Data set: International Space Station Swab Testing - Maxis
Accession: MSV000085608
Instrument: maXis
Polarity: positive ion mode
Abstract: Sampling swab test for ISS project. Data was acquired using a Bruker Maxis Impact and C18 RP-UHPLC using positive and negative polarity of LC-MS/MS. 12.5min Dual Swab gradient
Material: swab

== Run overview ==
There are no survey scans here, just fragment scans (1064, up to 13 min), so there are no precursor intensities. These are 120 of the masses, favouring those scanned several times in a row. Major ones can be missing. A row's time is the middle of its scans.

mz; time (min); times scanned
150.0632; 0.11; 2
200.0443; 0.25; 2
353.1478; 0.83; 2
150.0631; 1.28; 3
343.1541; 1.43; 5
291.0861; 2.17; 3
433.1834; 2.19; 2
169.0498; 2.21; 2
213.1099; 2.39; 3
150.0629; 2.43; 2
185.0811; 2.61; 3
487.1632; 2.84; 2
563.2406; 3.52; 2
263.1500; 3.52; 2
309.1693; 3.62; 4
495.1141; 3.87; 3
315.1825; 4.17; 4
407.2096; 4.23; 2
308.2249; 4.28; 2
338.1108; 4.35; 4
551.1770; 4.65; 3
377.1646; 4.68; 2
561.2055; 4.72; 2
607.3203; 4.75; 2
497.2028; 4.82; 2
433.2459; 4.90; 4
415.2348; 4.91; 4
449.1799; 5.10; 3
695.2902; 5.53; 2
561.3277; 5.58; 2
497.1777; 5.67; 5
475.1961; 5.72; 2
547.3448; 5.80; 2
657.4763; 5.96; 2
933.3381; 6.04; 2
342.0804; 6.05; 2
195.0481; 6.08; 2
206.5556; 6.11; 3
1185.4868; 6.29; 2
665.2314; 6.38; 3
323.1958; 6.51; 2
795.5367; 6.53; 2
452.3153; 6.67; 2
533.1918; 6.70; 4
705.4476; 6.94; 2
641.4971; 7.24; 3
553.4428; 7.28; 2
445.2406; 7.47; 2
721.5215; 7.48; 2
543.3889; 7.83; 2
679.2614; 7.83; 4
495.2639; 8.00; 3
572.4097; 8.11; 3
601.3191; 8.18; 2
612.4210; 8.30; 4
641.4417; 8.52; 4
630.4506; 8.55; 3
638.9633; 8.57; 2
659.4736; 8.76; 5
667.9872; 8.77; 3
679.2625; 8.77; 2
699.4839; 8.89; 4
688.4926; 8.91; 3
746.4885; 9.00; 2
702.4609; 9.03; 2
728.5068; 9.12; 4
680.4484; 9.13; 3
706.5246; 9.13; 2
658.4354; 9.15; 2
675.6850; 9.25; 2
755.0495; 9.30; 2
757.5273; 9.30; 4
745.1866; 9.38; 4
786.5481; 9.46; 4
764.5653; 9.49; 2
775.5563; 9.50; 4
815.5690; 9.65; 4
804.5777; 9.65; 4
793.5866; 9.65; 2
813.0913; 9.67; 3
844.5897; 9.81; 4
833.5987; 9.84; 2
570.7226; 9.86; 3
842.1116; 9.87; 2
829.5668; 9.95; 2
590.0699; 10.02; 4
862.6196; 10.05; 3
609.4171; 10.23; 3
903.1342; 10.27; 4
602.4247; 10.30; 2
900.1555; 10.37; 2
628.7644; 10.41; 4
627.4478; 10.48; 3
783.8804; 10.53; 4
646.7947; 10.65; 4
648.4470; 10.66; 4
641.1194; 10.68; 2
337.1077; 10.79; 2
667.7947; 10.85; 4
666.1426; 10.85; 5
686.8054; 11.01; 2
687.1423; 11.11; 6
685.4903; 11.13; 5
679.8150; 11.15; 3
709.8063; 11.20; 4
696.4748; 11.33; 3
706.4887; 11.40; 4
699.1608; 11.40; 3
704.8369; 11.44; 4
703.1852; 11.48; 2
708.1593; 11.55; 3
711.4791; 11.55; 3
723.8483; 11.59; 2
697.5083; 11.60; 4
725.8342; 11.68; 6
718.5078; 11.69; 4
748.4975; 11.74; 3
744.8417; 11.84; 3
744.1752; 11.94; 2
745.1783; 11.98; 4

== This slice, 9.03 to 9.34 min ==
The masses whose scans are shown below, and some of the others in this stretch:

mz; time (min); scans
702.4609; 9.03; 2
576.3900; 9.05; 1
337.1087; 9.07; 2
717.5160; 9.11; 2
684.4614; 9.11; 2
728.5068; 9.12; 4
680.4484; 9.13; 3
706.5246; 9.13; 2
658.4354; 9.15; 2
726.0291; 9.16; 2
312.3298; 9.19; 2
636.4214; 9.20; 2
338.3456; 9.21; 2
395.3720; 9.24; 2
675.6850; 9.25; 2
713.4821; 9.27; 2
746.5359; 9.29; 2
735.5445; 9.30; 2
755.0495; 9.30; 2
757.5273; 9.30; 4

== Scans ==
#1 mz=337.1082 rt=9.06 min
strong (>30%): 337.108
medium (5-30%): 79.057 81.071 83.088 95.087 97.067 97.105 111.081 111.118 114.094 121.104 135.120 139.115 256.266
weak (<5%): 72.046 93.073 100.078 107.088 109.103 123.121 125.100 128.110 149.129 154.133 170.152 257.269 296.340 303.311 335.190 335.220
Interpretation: Small ions: 111.118 C8H15+, 109.103 C8H13+, 100.078 C5H10NO+, 95.087 C7H11+, 83.088 C6H11+, 81.071 C6H9+, 72.046 C3H6NO+. No formula scored well. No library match.

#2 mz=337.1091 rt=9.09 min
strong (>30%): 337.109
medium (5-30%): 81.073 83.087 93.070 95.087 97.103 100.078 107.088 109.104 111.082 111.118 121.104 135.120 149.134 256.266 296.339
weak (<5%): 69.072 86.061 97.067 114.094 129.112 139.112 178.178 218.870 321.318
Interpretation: Small ions: 149.134 C11H17+, 111.118 C8H15+, 100.078 C5H10NO+, 97.103 C7H13+, 97.067 C6H9O+, 95.087 C7H11+, 86.061 C4H8NO+, 83.087 C6H11+. No formula scored well. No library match.

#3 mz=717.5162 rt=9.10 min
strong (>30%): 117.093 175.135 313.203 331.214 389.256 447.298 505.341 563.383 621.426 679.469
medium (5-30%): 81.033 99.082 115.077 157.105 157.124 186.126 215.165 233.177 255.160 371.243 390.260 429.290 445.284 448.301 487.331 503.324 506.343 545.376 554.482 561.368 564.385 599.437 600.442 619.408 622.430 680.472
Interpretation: Small ions: 99.082 C6H11O+. No formula scored well. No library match.

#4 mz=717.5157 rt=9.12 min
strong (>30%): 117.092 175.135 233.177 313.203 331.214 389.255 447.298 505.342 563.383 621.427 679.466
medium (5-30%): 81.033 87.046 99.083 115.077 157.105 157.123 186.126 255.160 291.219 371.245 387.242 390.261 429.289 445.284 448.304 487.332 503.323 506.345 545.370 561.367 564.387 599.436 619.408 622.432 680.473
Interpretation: Small ions: 87.046 C4H7O2+. Formula candidates: C39H73O11+ 0.14. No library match.

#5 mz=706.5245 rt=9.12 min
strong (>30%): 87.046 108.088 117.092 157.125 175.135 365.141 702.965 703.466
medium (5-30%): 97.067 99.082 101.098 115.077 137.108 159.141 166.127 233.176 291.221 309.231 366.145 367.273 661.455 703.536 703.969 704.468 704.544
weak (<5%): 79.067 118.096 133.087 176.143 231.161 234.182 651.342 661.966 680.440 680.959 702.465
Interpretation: Small ions: 157.125 C9H17O2+, 99.082 C6H11O+, 97.067 C6H9O+, 87.046 C4H7O2+. No formula scored well. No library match.

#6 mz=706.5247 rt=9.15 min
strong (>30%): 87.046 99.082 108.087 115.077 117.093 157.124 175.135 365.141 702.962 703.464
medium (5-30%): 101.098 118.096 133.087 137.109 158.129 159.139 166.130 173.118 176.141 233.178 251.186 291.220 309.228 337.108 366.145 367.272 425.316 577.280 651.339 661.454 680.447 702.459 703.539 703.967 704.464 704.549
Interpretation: Small ions: 137.109 C8H13N2+, 101.098 C6H13O+, 87.046 C4H7O2+. No formula scored well. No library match.

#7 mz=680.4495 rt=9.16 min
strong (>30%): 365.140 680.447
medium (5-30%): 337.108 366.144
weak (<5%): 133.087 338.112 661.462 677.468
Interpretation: Formula candidates: C41H62NO7+ 0.11. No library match.

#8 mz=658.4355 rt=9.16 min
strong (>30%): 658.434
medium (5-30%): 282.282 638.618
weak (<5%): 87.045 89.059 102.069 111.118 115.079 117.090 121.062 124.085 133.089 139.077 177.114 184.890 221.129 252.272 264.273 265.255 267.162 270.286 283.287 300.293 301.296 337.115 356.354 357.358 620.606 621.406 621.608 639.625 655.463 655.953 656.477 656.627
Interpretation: Small ions: 111.118 C8H15+, 89.059 C4H9O2+, 87.045 C4H7O2+. No formula scored well. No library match.

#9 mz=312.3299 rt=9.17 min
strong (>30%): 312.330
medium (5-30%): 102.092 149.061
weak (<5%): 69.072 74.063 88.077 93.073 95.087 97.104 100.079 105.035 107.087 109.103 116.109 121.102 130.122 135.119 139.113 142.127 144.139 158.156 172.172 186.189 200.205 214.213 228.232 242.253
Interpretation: C20H42NO+; most likely C20H41NO as [M+H]+. No structure assigned.

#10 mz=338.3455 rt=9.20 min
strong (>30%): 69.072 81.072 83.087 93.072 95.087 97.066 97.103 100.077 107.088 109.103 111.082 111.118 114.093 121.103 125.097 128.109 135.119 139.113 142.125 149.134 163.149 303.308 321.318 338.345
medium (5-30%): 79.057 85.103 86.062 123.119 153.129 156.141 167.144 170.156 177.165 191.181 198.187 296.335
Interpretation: C22H44NO+; most likely C22H43NO as [M+H]+. No structure assigned. (p = 0.97). Likely class: Fatty Acyls.
Peak assignments:
  69.072 C5H9+
  81.072 C6H9+
  83.087 C6H11+
  85.103 C6H13+
  86.062 C4H8NO+
  93.072 C7H9+
  95.087 C7H11+
  97.066 C6H9O+
  97.103 C7H13+
  100.077 C5H10NO+
  107.088 C8H11+
  109.103 C8H13+
  111.082 C7H11O+
  111.118 C8H15+
  114.093 C6H12NO+
  121.103 C9H13+
  123.119 C9H15+
  125.097 C8H13O+
  128.109 C7H14NO+
  135.119 C10H15+
  139.113 C9H15O+
  142.125 C8H16NO+
  149.134 C11H17+
  153.129 C10H17O+
  163.149 C12H19+
  167.144 C11H19O+
  170.156 C10H20NO+
  177.165 C13H21+
  198.187 C12H24NO+
  296.335 C20H42N+ loss of C2H2O
  303.308 C22H39+ loss of H2O + NH3
  321.318 C22H41O+ loss of NH3
  338.345 C22H44NO+ (precursor)

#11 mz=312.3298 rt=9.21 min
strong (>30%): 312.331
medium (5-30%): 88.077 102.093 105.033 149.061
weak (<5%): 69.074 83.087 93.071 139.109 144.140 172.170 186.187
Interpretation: C20H42NO+; most likely C20H41NO as [M+H]+. No structure assigned.

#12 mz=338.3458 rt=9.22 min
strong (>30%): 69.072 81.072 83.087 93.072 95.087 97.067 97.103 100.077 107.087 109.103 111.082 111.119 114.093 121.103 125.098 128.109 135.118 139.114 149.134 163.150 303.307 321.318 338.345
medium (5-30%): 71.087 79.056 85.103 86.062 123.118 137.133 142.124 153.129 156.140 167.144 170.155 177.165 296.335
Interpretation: C22H44NO+; most likely C22H43NO as [M+H]+. No structure assigned. (p = 0.98). Likely class: Fatty Acyls.
Peak assignments:
  69.072 C5H9+
  71.087 C5H11+
  79.056 C6H7+
  81.072 C6H9+
  83.087 C6H11+
  85.103 C6H13+
  86.062 C4H8NO+
  93.072 C7H9+
  95.087 C7H11+
  97.067 C6H9O+
  97.103 C7H13+
  100.077 C5H10NO+
  107.087 C8H11+
  109.103 C8H13+
  111.082 C7H11O+
  111.119 C8H15+
  114.093 C6H12NO+
  121.103 C9H13+
  123.118 C9H15+
  125.098 C8H13O+
  128.109 C7H14NO+
  135.118 C10H15+
  137.133 C10H17+
  139.114 C9H15O+
  142.124 C8H16NO+
  149.134 C11H17+
  153.129 C10H17O+
  156.140 C9H18NO+
  163.150 C12H19+
  167.144 C11H19O+
  170.155 C10H20NO+
  177.165 C13H21+
  296.335 C20H42N+ loss of C2H2O
  303.307 C22H39+ loss of H2O + NH3
  321.318 C22H41O+ loss of NH3
  338.345 C22H44NO+ (precursor)

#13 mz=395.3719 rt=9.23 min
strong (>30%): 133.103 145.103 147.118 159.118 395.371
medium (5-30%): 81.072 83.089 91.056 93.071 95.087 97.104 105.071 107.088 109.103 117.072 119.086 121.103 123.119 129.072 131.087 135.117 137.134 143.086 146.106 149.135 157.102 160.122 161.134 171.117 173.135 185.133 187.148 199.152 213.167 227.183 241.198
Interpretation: Ion formula probably C29H47+. (p = 0.85). Likely class: Steroids and steroid derivatives. This scan alone may not settle the call.
Peak assignments:
  91.056 C7H7+
  93.071 C7H9+
  95.087 C7H11+
  105.071 C8H9+
  107.088 C8H11+
  109.103 C8H13+
  117.072 C9H9+
  119.086 C9H11+
  121.103 C9H13+
  123.119 C9H15+
  129.072 C10H9+
  131.087 C10H11+
  133.103 C10H13+
  135.117 C10H15+
  137.134 C10H17+
  143.086 C11H11+
  145.103 C11H13+
  147.118 C11H15+
  157.102 C12H13+
  159.118 C12H15+
  161.134 C12H17+
  171.117 C13H15+
  173.135 C13H17+
  185.133 C14H17+
  187.148 C14H19+
  213.167 C16H21+
  241.198 C18H25+
  395.371 C29H47+ (precursor)
Candidates, with the chance of each:
  Ikshusterol, CCC(CCC(C)C1CCC2C3C(O)C=C4CC(O)CCC4(C)C3CCC12C)C(C)C as [M+H-2H2O]+ 0.15
  Stigmast-4-ene-3,6-diol, CCC(CCC(C)C1CCC2C3CC(O)C4=CC(O)CCC4(C)C3CCC12C)C(C)C as [M+H-2H2O]+ 0.04
  CCC(CCC(C)C1CCC2C3C=CC4=CC=CCC4(C)C3CCC12C)C(C)C as [M+H]+ 0.03
  not listed 0.78

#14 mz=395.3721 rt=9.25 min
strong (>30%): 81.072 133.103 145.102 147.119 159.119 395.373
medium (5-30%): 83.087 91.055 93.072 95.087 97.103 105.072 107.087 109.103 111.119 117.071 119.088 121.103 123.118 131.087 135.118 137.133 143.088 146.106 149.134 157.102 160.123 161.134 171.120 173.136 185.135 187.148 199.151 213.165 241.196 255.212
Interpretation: Ion formula probably C29H47+. This scan alone may not settle the call. (p = 0.82).
Peak assignments:
  83.087 C6H11+
  91.055 C7H7+
  93.072 C7H9+
  95.087 C7H11+
  97.103 C7H13+
  105.072 C8H9+
  107.087 C8H11+
  109.103 C8H13+
  117.071 C9H9+
  121.103 C9H13+
  123.118 C9H15+
  131.087 C10H11+
  133.103 C10H13+
  135.118 C10H15+
  137.133 C10H17+
  143.088 C11H11+
  145.102 C11H13+
  147.119 C11H15+
  149.134 C11H17+
  157.102 C12H13+
  159.119 C12H15+
  161.134 C12H17+
  187.148 C14H19+
  199.151 C15H19+
  213.165 C16H21+
  241.196 C18H25+
  255.212 C19H27+
  395.373 C29H47+ (precursor)
Candidates, with the chance of each:
  Ikshusterol, CCC(CCC(C)C1CCC2C3C(O)C=C4CC(O)CCC4(C)C3CCC12C)C(C)C as [M+H-2H2O]+ 0.13
  Stigmast-4-ene-3,6-diol, CCC(CCC(C)C1CCC2C3CC(O)C4=CC(O)CCC4(C)C3CCC12C)C(C)C as [M+H-2H2O]+ 0.03
  CCC(CCC(C)C1CCC2C3C=CC4=CC=CCC4(C)C3CCC12C)C(C)C as [M+H]+ 0.03
  not listed 0.81

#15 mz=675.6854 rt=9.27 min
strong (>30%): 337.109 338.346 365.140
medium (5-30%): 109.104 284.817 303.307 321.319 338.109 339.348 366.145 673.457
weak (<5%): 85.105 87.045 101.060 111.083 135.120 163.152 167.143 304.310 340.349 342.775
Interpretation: Elutes with scan 10, and the two masses fit one molecule, C22H43NO, as [M+H]+ there and [2M+H]+ here. The ion is then C44H87N2O2+.

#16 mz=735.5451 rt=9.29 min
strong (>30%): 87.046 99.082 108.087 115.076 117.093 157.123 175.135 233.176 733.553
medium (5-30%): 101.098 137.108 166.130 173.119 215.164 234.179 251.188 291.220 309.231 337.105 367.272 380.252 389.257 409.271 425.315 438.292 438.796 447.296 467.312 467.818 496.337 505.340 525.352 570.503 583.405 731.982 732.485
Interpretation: Small ions: 87.046 C4H7O2+. No formula scored well. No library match.

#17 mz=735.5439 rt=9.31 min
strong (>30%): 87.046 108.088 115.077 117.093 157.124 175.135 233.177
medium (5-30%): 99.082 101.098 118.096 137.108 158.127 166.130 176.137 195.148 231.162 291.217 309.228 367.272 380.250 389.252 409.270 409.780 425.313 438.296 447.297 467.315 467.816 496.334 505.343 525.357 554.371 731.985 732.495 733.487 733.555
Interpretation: Small ions: 101.098 C6H13O+, 87.046 C4H7O2+. No formula scored well. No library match.

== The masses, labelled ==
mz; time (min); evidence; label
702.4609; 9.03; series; likely a PEG-type polymer or detergent, in a series 44.026 Da apart in neutral mass
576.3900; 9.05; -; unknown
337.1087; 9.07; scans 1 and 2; unknown
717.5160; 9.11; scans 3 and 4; unknown
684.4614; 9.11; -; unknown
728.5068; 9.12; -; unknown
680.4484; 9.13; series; likely a PEG-type polymer or detergent, in a series 44.026 Da apart in neutral mass
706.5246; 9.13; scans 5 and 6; unknown
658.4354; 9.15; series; likely a PEG-type polymer or detergent, in a series 44.026 Da apart in neutral mass
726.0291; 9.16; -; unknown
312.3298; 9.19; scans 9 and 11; probably C20H41NO [M+H]+
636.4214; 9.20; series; likely a PEG-type polymer or detergent, in a series 44.026 Da apart in neutral mass
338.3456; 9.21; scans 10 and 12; probably C22H43NO [M+H]+
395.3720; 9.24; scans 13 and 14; tentatively C29H47+
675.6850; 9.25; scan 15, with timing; probably [2M+H]+ of the molecule that gives 338.3456 (C22H43NO)
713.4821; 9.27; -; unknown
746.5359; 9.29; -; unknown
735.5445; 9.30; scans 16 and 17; unknown
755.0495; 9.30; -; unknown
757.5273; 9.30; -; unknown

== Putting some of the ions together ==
- At 9.21 min, 2 masses probably come from one molecule, C22H43NO: 338.3456 [M+H]+ and 675.6850 [2M+H]+.